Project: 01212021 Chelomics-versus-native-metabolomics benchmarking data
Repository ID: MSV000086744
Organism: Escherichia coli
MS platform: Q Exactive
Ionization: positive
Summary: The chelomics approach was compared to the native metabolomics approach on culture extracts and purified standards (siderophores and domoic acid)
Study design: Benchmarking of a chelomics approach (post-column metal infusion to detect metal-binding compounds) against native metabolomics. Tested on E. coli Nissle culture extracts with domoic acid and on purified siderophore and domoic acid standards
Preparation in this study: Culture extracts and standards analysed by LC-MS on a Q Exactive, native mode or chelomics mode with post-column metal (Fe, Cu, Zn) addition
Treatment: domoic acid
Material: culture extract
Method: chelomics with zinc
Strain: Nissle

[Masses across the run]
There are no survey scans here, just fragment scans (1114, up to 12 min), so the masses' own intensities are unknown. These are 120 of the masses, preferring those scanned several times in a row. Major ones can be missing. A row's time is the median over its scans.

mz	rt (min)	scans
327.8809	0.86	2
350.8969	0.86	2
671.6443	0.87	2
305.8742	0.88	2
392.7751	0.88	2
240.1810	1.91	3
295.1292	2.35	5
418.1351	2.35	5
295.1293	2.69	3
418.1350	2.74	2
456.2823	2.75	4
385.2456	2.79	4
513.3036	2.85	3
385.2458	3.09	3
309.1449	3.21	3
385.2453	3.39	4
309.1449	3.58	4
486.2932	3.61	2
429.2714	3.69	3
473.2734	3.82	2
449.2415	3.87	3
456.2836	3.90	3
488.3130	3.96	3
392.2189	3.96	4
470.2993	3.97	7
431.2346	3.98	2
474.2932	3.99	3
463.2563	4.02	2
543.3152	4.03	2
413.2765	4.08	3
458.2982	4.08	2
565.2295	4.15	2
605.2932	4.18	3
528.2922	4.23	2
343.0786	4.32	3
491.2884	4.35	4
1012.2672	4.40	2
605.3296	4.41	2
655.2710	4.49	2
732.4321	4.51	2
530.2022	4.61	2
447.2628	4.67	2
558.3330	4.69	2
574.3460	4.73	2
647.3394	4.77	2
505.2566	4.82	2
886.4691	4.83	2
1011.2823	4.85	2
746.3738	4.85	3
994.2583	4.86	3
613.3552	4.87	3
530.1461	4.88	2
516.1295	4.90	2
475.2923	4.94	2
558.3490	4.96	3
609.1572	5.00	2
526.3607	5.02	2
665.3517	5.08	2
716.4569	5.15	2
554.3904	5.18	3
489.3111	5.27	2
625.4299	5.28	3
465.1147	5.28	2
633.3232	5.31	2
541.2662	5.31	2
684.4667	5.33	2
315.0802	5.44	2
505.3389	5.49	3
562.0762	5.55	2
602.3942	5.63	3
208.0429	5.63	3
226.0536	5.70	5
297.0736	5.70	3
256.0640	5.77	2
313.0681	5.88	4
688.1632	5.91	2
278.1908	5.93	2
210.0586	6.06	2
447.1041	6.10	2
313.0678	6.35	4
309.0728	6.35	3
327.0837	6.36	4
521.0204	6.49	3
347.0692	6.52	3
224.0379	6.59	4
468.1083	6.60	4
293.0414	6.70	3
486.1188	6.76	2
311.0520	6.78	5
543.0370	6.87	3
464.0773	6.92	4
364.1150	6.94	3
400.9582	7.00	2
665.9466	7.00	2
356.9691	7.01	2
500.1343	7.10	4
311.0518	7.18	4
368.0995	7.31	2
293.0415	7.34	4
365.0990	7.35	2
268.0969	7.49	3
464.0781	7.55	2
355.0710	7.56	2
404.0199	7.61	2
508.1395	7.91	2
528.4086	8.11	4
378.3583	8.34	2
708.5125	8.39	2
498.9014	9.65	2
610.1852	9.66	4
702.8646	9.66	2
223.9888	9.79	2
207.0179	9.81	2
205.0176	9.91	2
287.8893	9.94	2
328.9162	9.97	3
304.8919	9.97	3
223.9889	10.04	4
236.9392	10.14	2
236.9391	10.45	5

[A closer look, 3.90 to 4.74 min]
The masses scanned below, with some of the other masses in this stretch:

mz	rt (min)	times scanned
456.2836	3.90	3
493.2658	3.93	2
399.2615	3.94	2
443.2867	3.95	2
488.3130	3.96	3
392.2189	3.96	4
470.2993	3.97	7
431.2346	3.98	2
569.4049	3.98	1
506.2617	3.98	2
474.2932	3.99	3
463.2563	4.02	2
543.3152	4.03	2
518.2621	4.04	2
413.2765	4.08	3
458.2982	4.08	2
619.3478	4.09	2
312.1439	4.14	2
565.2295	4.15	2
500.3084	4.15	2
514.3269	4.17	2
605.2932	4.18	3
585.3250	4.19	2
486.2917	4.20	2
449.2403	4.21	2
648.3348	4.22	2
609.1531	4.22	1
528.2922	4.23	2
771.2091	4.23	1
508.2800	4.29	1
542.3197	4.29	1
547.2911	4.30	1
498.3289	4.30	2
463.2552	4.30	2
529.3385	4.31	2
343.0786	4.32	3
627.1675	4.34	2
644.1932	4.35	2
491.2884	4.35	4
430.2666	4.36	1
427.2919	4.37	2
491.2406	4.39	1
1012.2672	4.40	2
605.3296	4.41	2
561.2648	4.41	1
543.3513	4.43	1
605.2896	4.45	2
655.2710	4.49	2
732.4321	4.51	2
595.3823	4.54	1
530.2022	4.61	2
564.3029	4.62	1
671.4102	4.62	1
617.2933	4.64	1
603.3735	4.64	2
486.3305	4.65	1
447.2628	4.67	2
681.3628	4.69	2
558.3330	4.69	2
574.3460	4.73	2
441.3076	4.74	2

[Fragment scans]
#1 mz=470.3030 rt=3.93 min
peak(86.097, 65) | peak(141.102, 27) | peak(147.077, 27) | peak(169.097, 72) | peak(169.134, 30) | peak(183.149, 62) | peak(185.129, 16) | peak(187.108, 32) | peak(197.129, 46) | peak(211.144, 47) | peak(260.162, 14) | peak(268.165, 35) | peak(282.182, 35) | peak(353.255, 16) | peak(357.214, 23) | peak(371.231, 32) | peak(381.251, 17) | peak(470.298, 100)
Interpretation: By mass alone: 169.134 C9H17N2O+, 169.097 C8H13N2O2+, 147.077 C5H11N2O3+, 86.097 C5H12N+. Possible markers: 86.097 (leucine or isoleucine immonium).

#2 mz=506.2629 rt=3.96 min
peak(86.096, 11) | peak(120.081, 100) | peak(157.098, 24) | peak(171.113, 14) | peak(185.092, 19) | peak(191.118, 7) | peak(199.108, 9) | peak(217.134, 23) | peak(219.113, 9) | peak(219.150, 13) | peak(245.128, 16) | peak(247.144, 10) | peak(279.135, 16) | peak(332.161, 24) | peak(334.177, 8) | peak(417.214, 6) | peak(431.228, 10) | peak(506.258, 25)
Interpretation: By mass alone: 171.113 C8H15N2O2+, 157.098 C7H13N2O2+, 120.081 C8H10N+, 86.096 C5H12N+. Possible markers: 120.081 (phenylalanine immonium).

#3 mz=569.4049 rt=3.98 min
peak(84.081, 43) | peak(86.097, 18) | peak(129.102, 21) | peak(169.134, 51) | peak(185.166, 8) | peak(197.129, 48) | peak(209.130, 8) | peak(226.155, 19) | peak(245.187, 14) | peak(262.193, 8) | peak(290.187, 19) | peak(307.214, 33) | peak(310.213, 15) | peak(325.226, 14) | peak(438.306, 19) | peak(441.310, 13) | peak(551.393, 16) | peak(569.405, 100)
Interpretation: Ion C28H53N6O6+, likely [M+H]+ of C28H52N6O6; structure open.
Peak assignments: m/z 569.405 C28H53N6O6+ (precursor); m/z 551.393 C28H51N6O5+ (loss of H2O); m/z 438.306 C22H40N5O4+; m/z 325.226 C18H31NO4+•; m/z 310.213 C16H28N3O3+; m/z 307.214 C16H27N4O2+; m/z 290.187 C16H24N3O2+; m/z 262.193 C15H24N3O+; m/z 245.187 C12H25N2O3+; m/z 226.155 C11H20N3O2+; m/z 209.130 C11H17N2O2+; m/z 197.129 C10H17N2O2+; m/z 185.166 C10H21N2O+; m/z 169.134 C9H17N2O+; m/z 129.102 C6H13N2O+; m/z 86.097 C5H12N+; m/z 84.081 C5H10N+

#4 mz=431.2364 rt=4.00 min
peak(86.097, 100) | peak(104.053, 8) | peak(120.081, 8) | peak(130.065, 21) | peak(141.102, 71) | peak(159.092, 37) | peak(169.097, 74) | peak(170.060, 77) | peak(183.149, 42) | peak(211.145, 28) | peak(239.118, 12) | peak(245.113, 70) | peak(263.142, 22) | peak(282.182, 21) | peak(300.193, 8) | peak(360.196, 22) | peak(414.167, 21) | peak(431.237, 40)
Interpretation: By mass alone: 169.097 C8H13N2O2+, 159.092 C10H11N2+, 141.102 C7H13N2O+, 130.065 C9H8N+, 120.081 C8H10N+, 86.097 C5H12N+. Possible markers: 159.092 (tryptophan immonium), 130.065 (indole methylene), 86.097 (leucine or isoleucine immonium).

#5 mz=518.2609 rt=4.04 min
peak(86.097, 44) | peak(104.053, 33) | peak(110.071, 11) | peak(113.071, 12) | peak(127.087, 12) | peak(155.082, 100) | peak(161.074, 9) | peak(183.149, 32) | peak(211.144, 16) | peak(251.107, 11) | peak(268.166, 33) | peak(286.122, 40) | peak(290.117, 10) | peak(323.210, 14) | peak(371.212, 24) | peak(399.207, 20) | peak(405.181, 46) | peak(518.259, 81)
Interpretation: By mass alone: 155.082 C7H11N2O2+, 127.087 C6H11N2O+, 113.071 C5H9N2O+, 110.071 C5H8N3+, 86.097 C5H12N+. Possible markers: 86.097 (leucine or isoleucine immonium).

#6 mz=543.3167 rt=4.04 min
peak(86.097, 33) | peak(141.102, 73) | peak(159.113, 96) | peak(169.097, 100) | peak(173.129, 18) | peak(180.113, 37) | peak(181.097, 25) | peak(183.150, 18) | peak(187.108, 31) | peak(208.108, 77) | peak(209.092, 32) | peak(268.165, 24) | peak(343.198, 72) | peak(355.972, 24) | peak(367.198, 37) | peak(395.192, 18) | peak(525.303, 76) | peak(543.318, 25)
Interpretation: Ion C24H43N6O8+, likely [M+H]+ of C24H42N6O8; structure open.
Peak assignments: m/z 543.318 C24H43N6O8+ (precursor); m/z 525.303 C24H41N6O7+ (loss of H2O); m/z 395.192 C18H27N4O6+; m/z 367.198 C17H27N4O5+; m/z 343.198 C15H27N4O5+; m/z 268.165 C13H22N3O3+; m/z 209.092 C10H13N2O3+; m/z 208.108 C10H14N3O2+; m/z 187.108 C8H15N2O3+; m/z 183.150 C10H19N2O+; m/z 181.097 C9H13N2O2+; m/z 180.113 C9H14N3O+; m/z 173.129 C8H17N2O2+; m/z 169.097 C8H13N2O2+; m/z 159.113 C7H15N2O2+; m/z 141.102 C7H13N2O+; m/z 86.097 C5H12N+

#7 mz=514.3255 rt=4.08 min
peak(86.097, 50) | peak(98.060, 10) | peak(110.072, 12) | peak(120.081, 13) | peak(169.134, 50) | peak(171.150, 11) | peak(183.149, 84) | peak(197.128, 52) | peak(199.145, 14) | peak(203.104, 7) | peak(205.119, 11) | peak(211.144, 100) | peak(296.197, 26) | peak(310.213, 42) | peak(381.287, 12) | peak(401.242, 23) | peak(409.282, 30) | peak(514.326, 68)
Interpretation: Tentative composition C24H44N5O7+. A better scan would help confirm this.
Peak assignments: m/z 514.326 C24H44N5O7+ (precursor); m/z 409.282 C21H37N4O4+; m/z 381.287 C20H37N4O3+; m/z 310.213 C16H28N3O3+; m/z 296.197 C15H26N3O3+; m/z 211.144 C11H19N2O2+; m/z 205.119 C8H17N2O4+; m/z 199.145 C10H19N2O2+; m/z 197.128 C10H17N2O2+; m/z 183.149 C10H19N2O+; m/z 171.150 C9H19N2O+; m/z 169.134 C9H17N2O+; m/z 120.081 C8H10N+; m/z 110.072 C5H8N3+; m/z 98.060 C5H8NO+; m/z 86.097 C5H12N+

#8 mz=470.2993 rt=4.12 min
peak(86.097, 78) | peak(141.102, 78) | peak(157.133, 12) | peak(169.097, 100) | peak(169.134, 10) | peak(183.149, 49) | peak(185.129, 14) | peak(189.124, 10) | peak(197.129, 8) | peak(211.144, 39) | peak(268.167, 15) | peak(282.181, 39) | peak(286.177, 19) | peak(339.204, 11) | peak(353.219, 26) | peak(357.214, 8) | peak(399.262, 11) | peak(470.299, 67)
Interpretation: Ion C22H40N5O6+, likely [M+H]+ of C22H39N5O6; structure open. Class: Polypeptides.
Peak assignments: m/z 470.299 C22H40N5O6+ (precursor); m/z 357.214 C16H29N4O5+; m/z 353.219 C17H29N4O4+; m/z 339.204 C16H27N4O4+; m/z 286.177 C13H24N3O4+; m/z 282.181 C14H24N3O3+; m/z 268.167 C13H22N3O3+; m/z 211.144 C11H19N2O2+; m/z 197.129 C10H17N2O2+; m/z 189.124 C8H17N2O3+; m/z 185.129 C9H17N2O2+; m/z 183.149 C10H19N2O+; m/z 169.134 C9H17N2O+; m/z 169.097 C8H13N2O2+; m/z 157.133 C8H17N2O+; m/z 141.102 C7H13N2O+; m/z 86.097 C5H12N+

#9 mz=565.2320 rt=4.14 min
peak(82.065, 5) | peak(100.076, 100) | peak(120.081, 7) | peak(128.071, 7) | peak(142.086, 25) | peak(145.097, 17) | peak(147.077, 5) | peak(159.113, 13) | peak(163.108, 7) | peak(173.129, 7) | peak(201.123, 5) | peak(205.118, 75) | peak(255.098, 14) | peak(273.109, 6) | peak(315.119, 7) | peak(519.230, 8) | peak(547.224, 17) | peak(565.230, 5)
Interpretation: By mass alone: 173.129 C8H17N2O2+, 163.108 C6H15N2O3+, 159.113 C7H15N2O2+, 147.077 C5H11N2O3+, 145.097 C6H13N2O2+, 142.086 C7H12NO2+, 128.071 C6H10NO2+, 120.081 C8H10N+, 100.076 C5H10NO+. Candidate ion formulas, none certain: C34H33N2O6+ 0.24.

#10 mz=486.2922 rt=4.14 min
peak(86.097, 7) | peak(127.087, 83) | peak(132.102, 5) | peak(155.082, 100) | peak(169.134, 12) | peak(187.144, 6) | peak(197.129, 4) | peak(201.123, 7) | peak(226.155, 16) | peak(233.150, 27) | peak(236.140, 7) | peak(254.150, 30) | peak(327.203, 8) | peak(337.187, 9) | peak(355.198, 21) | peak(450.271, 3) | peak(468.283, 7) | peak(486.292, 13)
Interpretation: Ion C22H40N5O7+, likely [M+H]+ of C22H39N5O7; structure open.
Peak assignments: m/z 486.292 C22H40N5O7+ (precursor); m/z 468.283 C22H38N5O6+ (loss of H2O); m/z 355.198 C16H27N4O5+; m/z 337.187 C16H25N4O4+; m/z 327.203 C15H27N4O4+; m/z 254.150 C12H20N3O3+; m/z 236.140 C12H18N3O2+; m/z 233.150 C10H21N2O4+; m/z 226.155 C11H20N3O2+; m/z 201.123 C9H17N2O3+; m/z 187.144 C9H19N2O2+; m/z 169.134 C9H17N2O+; m/z 155.082 C7H11N2O2+; m/z 132.102 C6H14NO2+; m/z 127.087 C6H11N2O+; m/z 86.097 C5H12N+

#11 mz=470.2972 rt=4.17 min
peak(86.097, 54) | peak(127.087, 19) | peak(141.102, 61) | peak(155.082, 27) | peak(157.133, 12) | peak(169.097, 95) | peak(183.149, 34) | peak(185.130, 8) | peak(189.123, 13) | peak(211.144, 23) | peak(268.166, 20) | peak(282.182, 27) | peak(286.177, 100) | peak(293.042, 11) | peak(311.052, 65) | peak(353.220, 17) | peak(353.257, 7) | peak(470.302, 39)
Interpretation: Ion C22H40N5O6+, likely [M+H]+ of C22H39N5O6; structure open. Class: Polypeptides.
Peak assignments: m/z 470.302 C22H40N5O6+ (precursor); m/z 286.177 C13H24N3O4+; m/z 282.182 C14H24N3O3+; m/z 268.166 C13H22N3O3+; m/z 211.144 C11H19N2O2+; m/z 189.123 C8H17N2O3+; m/z 183.149 C10H19N2O+; m/z 169.097 C8H13N2O2+; m/z 157.133 C8H17N2O+; m/z 155.082 C7H11N2O2+; m/z 141.102 C7H13N2O+; m/z 127.087 C6H11N2O+; m/z 86.097 C5H12N+

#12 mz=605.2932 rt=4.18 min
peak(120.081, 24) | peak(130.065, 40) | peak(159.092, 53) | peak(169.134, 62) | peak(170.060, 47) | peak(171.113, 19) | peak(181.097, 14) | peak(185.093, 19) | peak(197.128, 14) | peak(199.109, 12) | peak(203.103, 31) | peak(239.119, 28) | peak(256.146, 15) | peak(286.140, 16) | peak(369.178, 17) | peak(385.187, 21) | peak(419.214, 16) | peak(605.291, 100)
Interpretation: Ion C28H41N6O9+, likely [M+H]+ of C28H40N6O9; structure open. Class: Polypeptides.
Possible structures for C28H40N6O9 [M+H]+ (probability): CC(O)C(NC(=O)C(NC(=O)C(NC(=O)C1CCCN1C(=O)C(N)Cc1c[nH]c2ccccc12)C(C)O)C(C)O)C(=O)O (in silico), p=0.21; not listed, p=0.79
Peak assignments: m/z 605.291 C28H41N6O9+ (precursor); m/z 419.214 C17H31N4O8+; m/z 369.178 C16H25N4O6+; m/z 286.140 C12H20N3O5+; m/z 256.146 C15H18N3O+; m/z 239.119 C15H15N2O+; m/z 203.103 C8H15N2O4+; m/z 199.109 C9H15N2O3+; m/z 197.128 C10H17N2O2+; m/z 185.093 C8H13N2O3+; m/z 181.097 C9H13N2O2+; m/z 171.113 C8H15N2O2+; m/z 170.060 C11H8NO+; m/z 169.134 C9H17N2O+; m/z 159.092 C10H11N2+; m/z 130.065 C9H8N+; m/z 120.081 C8H10N+

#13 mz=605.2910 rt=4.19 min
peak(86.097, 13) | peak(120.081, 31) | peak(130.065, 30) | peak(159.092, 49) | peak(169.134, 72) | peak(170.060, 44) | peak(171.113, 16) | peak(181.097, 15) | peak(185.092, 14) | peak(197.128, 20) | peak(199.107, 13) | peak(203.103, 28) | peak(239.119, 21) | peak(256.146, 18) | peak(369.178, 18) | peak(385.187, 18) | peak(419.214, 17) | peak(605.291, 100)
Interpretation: Ion C28H41N6O9+, likely [M+H]+ of C28H40N6O9; structure open. Class: Polypeptides.
Possible structures for C28H40N6O9 [M+H]+ (probability): CC(O)C(NC(=O)C(NC(=O)C(NC(=O)C1CCCN1C(=O)C(N)Cc1c[nH]c2ccccc12)C(C)O)C(C)O)C(=O)O (in silico), p=0.21; not listed, p=0.79
Peak assignments: m/z 605.291 C28H41N6O9+ (precursor); m/z 419.214 C17H31N4O8+; m/z 369.178 C16H25N4O6+; m/z 256.146 C15H18N3O+; m/z 239.119 C15H15N2O+; m/z 203.103 C8H15N2O4+; m/z 199.107 C9H15N2O3+; m/z 197.128 C10H17N2O2+; m/z 185.092 C8H13N2O3+; m/z 181.097 C9H13N2O2+; m/z 171.113 C8H15N2O2+; m/z 170.060 C11H8NO+; m/z 169.134 C9H17N2O+; m/z 159.092 C10H11N2+; m/z 130.065 C9H8N+; m/z 120.081 C8H10N+; m/z 86.097 C5H12N+

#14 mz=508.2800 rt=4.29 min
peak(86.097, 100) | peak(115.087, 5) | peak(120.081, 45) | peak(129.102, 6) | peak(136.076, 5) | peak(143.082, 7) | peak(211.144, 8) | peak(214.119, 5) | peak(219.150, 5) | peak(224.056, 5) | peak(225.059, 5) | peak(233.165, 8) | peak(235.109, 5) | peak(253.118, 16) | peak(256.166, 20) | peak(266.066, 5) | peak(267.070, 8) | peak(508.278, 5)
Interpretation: By mass alone: 143.082 C6H11N2O2+, 120.081 C8H10N+, 115.087 C5H11N2O+, 86.097 C5H12N+. Possible markers: 120.081 (phenylalanine immonium), 86.097 (leucine or isoleucine immonium).

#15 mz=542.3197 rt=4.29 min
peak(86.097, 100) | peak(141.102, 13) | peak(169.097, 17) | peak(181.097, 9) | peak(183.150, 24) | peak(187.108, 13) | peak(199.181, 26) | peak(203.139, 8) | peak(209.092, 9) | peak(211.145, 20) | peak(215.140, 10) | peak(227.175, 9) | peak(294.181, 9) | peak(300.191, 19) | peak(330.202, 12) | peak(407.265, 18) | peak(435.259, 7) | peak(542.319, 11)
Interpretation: Ion C25H44N5O8+, likely [M+H]+ of C25H43N5O8; structure open.
Peak assignments: m/z 542.319 C25H44N5O8+ (precursor); m/z 435.259 C22H35N4O5+; m/z 330.202 C15H28N3O5+; m/z 300.191 C14H26N3O4+; m/z 294.181 C15H24N3O3+; m/z 227.175 C12H23N2O2+; m/z 215.140 C10H19N2O3+; m/z 211.145 C11H19N2O2+; m/z 209.092 C10H13N2O3+; m/z 203.139 C9H19N2O3+; m/z 199.181 C11H23N2O+; m/z 187.108 C8H15N2O3+; m/z 183.150 C10H19N2O+; m/z 181.097 C9H13N2O2+; m/z 169.097 C8H13N2O2+; m/z 141.102 C7H13N2O+; m/z 86.097 C5H12N+

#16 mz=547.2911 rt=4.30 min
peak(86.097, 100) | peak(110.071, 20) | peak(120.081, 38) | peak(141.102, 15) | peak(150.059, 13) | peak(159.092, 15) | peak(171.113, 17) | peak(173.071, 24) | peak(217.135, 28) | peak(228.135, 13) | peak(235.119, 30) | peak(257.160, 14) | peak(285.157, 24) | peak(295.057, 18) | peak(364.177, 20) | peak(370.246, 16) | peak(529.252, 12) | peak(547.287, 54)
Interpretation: By mass alone: 171.113 C8H15N2O2+, 159.092 C10H11N2+, 141.102 C7H13N2O+, 120.081 C8H10N+, 110.071 C5H8N3+, 86.097 C5H12N+. Possible markers: 159.092 (tryptophan immonium), 120.081 (phenylalanine immonium), 110.071 (histidine immonium).

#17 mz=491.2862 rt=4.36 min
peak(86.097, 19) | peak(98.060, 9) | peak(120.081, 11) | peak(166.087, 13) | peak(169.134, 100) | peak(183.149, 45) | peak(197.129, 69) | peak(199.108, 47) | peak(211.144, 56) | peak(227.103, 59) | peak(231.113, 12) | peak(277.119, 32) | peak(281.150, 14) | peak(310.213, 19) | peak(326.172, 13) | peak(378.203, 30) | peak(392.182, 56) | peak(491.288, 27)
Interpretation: Ion C25H39N4O6+, likely [M+H]+ of C25H38N4O6; structure open.
Peak assignments: m/z 491.288 C25H39N4O6+ (precursor); m/z 392.182 C19H26N3O6+ (loss of C6H13N); m/z 378.203 C19H28N3O5+; m/z 326.172 C15H24N3O5+; m/z 310.213 C16H28N3O3+; m/z 281.150 C14H21N2O4+; m/z 277.119 C14H17N2O4+; m/z 231.113 C13H15N2O2+; m/z 227.103 C10H15N2O4+; m/z 211.144 C11H19N2O2+; m/z 199.108 C9H15N2O3+; m/z 197.129 C10H17N2O2+; m/z 183.149 C10H19N2O+; m/z 169.134 C9H17N2O+; m/z 166.087 C9H12NO2+; m/z 120.081 C8H10N+; m/z 98.060 C5H8NO+; m/z 86.097 C5H12N+

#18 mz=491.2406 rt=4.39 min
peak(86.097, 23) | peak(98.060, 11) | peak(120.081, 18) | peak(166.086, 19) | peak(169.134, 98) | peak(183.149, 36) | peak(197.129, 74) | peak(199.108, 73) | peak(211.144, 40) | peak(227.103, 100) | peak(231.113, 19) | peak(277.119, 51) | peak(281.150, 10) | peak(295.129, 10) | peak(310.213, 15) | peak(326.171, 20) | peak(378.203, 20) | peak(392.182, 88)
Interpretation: By mass alone: 169.134 C9H17N2O+, 120.081 C8H10N+, 98.060 C5H8NO+, 86.097 C5H12N+. Possible markers: 120.081 (phenylalanine immonium), 86.097 (leucine or isoleucine immonium).

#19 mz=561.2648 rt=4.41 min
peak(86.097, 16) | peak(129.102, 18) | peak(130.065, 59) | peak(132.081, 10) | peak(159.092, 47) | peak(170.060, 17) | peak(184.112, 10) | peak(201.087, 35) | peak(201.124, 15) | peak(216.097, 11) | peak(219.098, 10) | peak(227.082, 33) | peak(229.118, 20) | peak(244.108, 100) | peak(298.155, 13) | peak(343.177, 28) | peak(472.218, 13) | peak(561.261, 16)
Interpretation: By mass alone: 159.092 C10H11N2+, 132.081 C9H10N+, 130.065 C9H8N+, 129.102 C6H13N2O+, 86.097 C5H12N+. Possible markers: 159.092 (tryptophan immonium), 130.065 (indole methylene), 86.097 (leucine or isoleucine immonium). Candidate ion formulas, none certain: C24H38N6NaO8+ 0.15.

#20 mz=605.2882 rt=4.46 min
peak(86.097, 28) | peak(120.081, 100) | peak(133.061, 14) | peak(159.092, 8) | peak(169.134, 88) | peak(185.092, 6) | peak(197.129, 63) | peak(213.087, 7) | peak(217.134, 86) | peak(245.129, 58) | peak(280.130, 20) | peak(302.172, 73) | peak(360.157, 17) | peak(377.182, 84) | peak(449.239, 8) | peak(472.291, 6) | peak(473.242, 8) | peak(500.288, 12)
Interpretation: By mass alone: 169.134 C9H17N2O+, 159.092 C10H11N2+, 120.081 C8H10N+, 86.097 C5H12N+. Possible markers: 120.081 (phenylalanine immonium), 86.097 (leucine or isoleucine immonium).

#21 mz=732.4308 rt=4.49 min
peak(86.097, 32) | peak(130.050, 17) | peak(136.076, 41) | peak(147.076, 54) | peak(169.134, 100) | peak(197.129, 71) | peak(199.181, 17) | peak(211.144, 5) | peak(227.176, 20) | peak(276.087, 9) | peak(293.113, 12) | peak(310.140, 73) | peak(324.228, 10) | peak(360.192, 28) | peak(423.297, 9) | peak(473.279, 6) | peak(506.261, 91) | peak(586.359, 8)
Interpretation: Ion C36H58N7O9+, likely [M+H]+ of C36H57N7O9; structure open.
Peak assignments: m/z 506.261 C24H36N5O7+; m/z 360.192 C19H26N3O4+; m/z 324.228 C17H30N3O3+; m/z 310.140 C14H20N3O5+; m/z 293.113 C14H17N2O5+; m/z 227.176 C12H23N2O2+; m/z 211.144 C11H19N2O2+; m/z 199.181 C11H23N2O+; m/z 197.129 C10H17N2O2+; m/z 169.134 C9H17N2O+; m/z 147.076 C5H11N2O3+; m/z 136.076 C8H10NO+; m/z 130.050 C5H8NO3+; m/z 86.097 C5H12N+

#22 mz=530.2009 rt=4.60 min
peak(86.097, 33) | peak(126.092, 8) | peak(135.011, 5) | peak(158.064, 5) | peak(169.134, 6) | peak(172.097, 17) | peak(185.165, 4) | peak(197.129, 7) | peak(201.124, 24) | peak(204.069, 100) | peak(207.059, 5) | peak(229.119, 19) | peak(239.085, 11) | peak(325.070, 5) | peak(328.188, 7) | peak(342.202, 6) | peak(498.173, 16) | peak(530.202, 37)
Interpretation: Losses from the precursor: CH4O to 498.173. By mass alone: 172.097 C8H14NO3+, 169.134 C9H17N2O+, 126.092 C7H12NO+, 86.097 C5H12N+. Possible markers: 86.097 (leucine or isoleucine immonium).

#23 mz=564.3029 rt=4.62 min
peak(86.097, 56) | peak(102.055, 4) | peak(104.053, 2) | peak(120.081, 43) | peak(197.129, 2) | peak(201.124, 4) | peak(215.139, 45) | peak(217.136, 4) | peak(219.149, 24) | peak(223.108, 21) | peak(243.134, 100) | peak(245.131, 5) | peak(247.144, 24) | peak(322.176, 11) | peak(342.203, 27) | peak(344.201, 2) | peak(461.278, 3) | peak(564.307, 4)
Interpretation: Ion C27H42N5O8+, likely [M+H]+ of C27H41N5O8; structure open. Class: Polypeptides.
Peak assignments: m/z 564.307 C27H42N5O8+ (precursor); m/z 342.203 C16H28N3O5+; m/z 322.176 C16H24N3O4+; m/z 247.144 C14H19N2O2+; m/z 243.134 C11H19N2O4+; m/z 223.108 C11H15N2O3+; m/z 219.149 C13H19N2O+; m/z 215.139 C10H19N2O3+; m/z 120.081 C8H10N+; m/z 86.097 C5H12N+

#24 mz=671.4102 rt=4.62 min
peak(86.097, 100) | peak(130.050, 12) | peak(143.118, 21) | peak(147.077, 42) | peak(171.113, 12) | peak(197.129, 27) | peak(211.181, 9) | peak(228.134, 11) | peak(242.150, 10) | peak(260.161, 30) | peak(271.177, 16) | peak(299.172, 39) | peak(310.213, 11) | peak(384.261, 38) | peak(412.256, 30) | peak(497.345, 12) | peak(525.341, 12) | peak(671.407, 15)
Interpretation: Ion C30H55N8O9+, likely [M+H]+ of C30H54N8O9; structure open.
Peak assignments: m/z 671.407 C30H55N8O9+ (precursor); m/z 525.341 C25H45N6O6+; m/z 310.213 C16H28N3O3+; m/z 271.177 C12H23N4O3+; m/z 260.161 C11H22N3O4+; m/z 242.150 C11H20N3O3+; m/z 228.134 C10H18N3O3+; m/z 211.181 C12H23N2O+; m/z 197.129 C10H17N2O2+; m/z 171.113 C8H15N2O2+; m/z 147.077 C5H11N2O3+; m/z 143.118 C7H15N2O+; m/z 130.050 C5H8NO3+; m/z 86.097 C5H12N+

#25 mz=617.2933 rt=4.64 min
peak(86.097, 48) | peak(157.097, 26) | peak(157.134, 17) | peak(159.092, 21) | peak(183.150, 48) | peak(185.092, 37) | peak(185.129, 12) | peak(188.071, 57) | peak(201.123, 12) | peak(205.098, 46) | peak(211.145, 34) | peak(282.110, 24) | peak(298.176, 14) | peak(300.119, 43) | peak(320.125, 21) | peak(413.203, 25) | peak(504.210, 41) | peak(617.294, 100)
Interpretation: Ion C29H41N6O9+, likely [M+H]+ of C29H40N6O9; structure open. Class: Polypeptides.
Possible structures for C29H40N6O9 [M+H]+ (probability): CC(C)CC(N)C(=O)N1CCCC1C(=O)NC(CO)C(=O)NC(CC(=O)O)C(=O)NC(Cc1c[nH]c2ccccc12)C(=O)O (in silico), p=0.12; CCC(C)C(N)C(=O)N1CCCC1C(=O)NC(CO)C(=O)NC(CC(=O)O)C(=O)NC(Cc1c[nH]c2ccccc12)C(=O)O (in silico), p=0.04; not listed, p=0.84
Peak assignments: m/z 617.294 C29H41N6O9+ (precursor); m/z 504.210 C23H30N5O8+; m/z 413.203 C18H29N4O7+; m/z 320.125 C15H18N3O5+; m/z 300.119 C12H18N3O6+; m/z 298.176 C14H24N3O4+; m/z 282.110 C12H16N3O5+; m/z 211.145 C11H19N2O2+; m/z 205.098 C11H13N2O2+; m/z 201.123 C9H17N2O3+; m/z 188.071 C11H10NO2+; m/z 185.129 C9H17N2O2+; m/z 185.092 C8H13N2O3+; m/z 183.150 C10H19N2O+; m/z 159.092 C10H11N2+; m/z 157.134 C8H17N2O+; m/z 157.097 C7H13N2O2+; m/z 86.097 C5H12N+

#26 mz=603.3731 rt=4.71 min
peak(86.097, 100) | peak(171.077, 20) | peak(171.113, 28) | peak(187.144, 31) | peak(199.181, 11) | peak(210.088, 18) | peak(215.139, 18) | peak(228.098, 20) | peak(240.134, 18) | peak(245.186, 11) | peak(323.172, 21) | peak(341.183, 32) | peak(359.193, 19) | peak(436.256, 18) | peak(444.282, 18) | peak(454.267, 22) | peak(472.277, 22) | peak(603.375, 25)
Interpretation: Ion C27H51N6O9+, likely [M+H]+ of C27H50N6O9; structure open. Class: Carboxylic acids and derivatives.
Peak assignments: m/z 603.375 C27H51N6O9+ (precursor); m/z 472.277 C21H38N5O7+; m/z 454.267 C21H36N5O6+; m/z 444.282 C20H38N5O6+; m/z 436.256 C20H38NO9+; m/z 359.193 C15H27N4O6+; m/z 341.183 C15H25N4O5+; m/z 245.186 C12H25N2O3+; m/z 240.134 C11H18N3O3+; m/z 228.098 C9H14N3O4+; m/z 215.139 C10H19N2O3+; m/z 210.088 C9H12N3O3+; m/z 199.181 C11H23N2O+; m/z 187.144 C9H19N2O2+; m/z 171.113 C8H15N2O2+; m/z 171.077 C7H11N2O3+; m/z 86.097 C5H12N+

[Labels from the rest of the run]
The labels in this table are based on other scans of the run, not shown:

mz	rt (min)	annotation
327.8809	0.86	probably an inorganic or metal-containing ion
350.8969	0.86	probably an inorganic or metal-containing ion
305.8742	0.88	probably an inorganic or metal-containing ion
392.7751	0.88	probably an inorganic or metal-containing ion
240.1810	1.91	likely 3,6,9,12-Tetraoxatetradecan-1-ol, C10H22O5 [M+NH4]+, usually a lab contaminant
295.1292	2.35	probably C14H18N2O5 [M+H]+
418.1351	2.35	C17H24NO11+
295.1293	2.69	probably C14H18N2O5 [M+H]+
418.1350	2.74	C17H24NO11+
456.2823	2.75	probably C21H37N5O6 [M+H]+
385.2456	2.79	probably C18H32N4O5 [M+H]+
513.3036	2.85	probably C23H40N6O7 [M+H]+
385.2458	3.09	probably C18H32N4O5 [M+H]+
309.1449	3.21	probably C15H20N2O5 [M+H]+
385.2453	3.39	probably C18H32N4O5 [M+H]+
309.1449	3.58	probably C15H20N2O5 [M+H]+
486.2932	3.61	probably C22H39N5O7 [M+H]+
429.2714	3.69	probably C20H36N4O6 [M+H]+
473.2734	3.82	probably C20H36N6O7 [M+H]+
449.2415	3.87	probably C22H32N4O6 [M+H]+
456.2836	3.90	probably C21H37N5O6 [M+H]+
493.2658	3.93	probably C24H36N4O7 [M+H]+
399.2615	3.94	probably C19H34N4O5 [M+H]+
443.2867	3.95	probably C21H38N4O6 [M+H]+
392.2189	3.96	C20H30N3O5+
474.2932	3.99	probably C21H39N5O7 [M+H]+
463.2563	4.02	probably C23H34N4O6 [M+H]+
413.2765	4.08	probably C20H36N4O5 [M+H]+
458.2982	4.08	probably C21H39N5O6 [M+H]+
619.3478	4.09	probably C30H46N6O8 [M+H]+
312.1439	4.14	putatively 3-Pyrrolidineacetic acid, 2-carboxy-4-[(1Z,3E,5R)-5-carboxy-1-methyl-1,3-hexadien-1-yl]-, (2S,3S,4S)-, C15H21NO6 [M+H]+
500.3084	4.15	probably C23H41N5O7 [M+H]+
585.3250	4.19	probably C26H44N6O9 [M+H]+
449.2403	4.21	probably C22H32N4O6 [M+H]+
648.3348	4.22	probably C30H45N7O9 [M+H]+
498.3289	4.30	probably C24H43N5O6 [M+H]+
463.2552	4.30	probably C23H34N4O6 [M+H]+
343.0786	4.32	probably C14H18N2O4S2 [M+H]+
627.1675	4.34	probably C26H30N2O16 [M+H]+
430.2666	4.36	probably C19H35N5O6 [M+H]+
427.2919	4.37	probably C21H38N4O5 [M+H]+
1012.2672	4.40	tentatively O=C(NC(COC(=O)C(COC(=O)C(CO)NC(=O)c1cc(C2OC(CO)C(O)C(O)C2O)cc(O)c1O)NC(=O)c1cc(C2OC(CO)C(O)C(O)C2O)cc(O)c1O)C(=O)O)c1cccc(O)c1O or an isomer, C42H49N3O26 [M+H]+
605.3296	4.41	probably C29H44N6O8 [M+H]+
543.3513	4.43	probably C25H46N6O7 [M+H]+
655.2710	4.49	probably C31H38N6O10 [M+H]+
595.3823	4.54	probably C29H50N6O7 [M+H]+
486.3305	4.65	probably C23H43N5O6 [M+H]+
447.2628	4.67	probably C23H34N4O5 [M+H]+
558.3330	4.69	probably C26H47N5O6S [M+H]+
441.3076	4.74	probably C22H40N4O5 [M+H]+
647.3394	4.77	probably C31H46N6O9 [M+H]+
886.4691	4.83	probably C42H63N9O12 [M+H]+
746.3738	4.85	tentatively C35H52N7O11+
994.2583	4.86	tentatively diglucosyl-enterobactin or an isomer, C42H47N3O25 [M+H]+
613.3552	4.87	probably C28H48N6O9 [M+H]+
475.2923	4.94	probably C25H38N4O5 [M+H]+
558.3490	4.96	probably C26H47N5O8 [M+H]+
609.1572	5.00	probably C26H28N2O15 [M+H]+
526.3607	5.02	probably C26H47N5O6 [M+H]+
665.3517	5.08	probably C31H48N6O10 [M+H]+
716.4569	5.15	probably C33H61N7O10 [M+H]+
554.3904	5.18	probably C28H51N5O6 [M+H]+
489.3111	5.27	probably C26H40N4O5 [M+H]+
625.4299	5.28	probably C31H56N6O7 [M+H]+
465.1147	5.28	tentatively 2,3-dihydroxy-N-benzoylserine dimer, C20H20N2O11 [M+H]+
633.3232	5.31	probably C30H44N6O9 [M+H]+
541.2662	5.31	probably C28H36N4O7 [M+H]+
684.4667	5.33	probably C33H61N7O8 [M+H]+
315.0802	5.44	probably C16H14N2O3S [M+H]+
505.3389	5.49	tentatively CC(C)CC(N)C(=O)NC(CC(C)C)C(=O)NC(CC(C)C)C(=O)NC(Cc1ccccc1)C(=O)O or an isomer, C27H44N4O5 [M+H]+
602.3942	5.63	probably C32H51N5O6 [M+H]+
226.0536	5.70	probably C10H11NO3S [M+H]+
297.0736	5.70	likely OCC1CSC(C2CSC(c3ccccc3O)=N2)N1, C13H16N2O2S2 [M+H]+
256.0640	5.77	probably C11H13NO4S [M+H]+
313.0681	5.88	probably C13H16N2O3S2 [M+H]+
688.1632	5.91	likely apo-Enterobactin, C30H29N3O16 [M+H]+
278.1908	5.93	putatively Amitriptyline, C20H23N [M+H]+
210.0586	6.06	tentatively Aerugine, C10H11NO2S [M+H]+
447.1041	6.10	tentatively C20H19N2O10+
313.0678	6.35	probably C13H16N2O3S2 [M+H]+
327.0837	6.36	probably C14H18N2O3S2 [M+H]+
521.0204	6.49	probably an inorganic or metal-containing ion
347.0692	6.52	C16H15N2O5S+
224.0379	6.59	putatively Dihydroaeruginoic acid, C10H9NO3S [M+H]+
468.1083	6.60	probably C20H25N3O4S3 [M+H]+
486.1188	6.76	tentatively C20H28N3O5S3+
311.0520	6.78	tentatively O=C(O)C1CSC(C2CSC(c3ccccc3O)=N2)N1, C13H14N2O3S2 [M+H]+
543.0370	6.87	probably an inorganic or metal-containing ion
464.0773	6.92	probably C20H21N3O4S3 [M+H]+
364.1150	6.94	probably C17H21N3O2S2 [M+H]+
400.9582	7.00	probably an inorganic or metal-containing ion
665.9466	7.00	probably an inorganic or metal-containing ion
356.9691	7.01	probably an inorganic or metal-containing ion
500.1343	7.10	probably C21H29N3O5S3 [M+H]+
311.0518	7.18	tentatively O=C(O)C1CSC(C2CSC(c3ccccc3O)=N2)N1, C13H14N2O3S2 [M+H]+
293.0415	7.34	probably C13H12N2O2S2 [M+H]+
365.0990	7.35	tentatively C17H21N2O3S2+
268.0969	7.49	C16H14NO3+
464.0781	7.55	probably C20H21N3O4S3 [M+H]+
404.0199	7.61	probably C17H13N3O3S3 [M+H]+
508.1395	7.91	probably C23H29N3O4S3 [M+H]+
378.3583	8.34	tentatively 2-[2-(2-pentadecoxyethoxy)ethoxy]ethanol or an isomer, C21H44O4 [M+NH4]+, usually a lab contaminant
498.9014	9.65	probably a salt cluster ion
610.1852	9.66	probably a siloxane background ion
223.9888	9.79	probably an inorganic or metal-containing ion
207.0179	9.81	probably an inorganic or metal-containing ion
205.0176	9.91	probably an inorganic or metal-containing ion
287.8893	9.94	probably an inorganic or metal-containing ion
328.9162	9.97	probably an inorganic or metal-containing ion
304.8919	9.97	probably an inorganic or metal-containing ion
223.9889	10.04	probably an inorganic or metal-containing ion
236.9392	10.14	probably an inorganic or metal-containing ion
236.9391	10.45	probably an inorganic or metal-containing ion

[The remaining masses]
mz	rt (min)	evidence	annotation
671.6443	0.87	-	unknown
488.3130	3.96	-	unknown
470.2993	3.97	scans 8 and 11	probably C22H39N5O6 [M+H]+
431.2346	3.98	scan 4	unknown
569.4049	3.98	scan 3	probably C28H52N6O6 [M+H]+
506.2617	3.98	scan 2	unknown
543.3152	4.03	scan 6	probably C24H42N6O8 [M+H]+
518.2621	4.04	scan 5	unknown
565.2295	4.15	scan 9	unknown
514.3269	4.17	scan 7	tentatively C24H44N5O7+
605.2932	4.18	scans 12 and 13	probably C28H40N6O9 [M+H]+
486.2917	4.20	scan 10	probably C22H39N5O7 [M+H]+
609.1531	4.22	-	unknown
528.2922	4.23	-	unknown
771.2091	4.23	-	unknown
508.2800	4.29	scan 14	unknown
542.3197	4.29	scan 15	probably C25H43N5O8 [M+H]+
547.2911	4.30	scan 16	unknown
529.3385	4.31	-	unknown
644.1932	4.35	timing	probably [M+NH4]+ of the molecule that gives 627.1675 (C26H30N2O16)
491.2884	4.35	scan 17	probably C25H38N4O6 [M+H]+
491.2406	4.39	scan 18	unknown
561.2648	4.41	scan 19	unknown
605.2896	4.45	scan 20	unknown
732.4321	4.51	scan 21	probably C36H57N7O9 [M+H]+
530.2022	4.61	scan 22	unknown
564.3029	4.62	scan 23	probably C27H41N5O8 [M+H]+
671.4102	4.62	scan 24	probably C30H54N8O9 [M+H]+
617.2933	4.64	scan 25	probably C29H40N6O9 [M+H]+
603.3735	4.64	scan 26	probably C27H50N6O9 [M+H]+
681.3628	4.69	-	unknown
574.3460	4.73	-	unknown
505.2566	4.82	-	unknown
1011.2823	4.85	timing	probably [M+NH4]+ of the molecule that gives 994.2583 (tentatively diglucosyl-enterobactin or an isomer)
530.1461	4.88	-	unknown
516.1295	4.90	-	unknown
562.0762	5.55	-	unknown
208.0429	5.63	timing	probably [M+H-H2O]+ of the molecule that gives 226.0536 (C10H11NO3S)
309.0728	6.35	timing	probably [M+H-H2O]+ of the molecule that gives 327.0837 (C14H18N2O3S2)
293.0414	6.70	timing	probably [M+H-H2O]+ of the molecule that gives 311.0520 (tentatively O=C(O)C1CSC(C2CSC(c3ccccc3O)=N2)N1)
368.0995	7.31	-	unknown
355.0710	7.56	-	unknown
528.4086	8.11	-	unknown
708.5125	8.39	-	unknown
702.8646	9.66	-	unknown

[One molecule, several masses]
- At 4.34 min, 2 masses probably come from one molecule, C26H30N2O16: 627.1675 [M+H]+ and 644.1932 [M+NH4]+.
- At 4.86 min, 2 masses probably come from one molecule, tentatively diglucosyl-enterobactin or an isomer (C42H47N3O25): 994.2583 [M+H]+ and 1011.2823 [M+NH4]+.
- At 5.70 min, 2 masses probably come from one molecule, C10H11NO3S: 226.0536 [M+H]+ and 208.0429 [M+H-H2O]+.
- At 6.36 min, 2 masses probably come from one molecule, C14H18N2O3S2: 327.0837 [M+H]+ and 309.0728 [M+H-H2O]+.
- At 6.78 min, 2 masses probably come from one molecule, tentatively O=C(O)C1CSC(C2CSC(c3ccccc3O)=N2)N1 (C13H14N2O3S2): 311.0520 [M+H]+ and 293.0414 [M+H-H2O]+.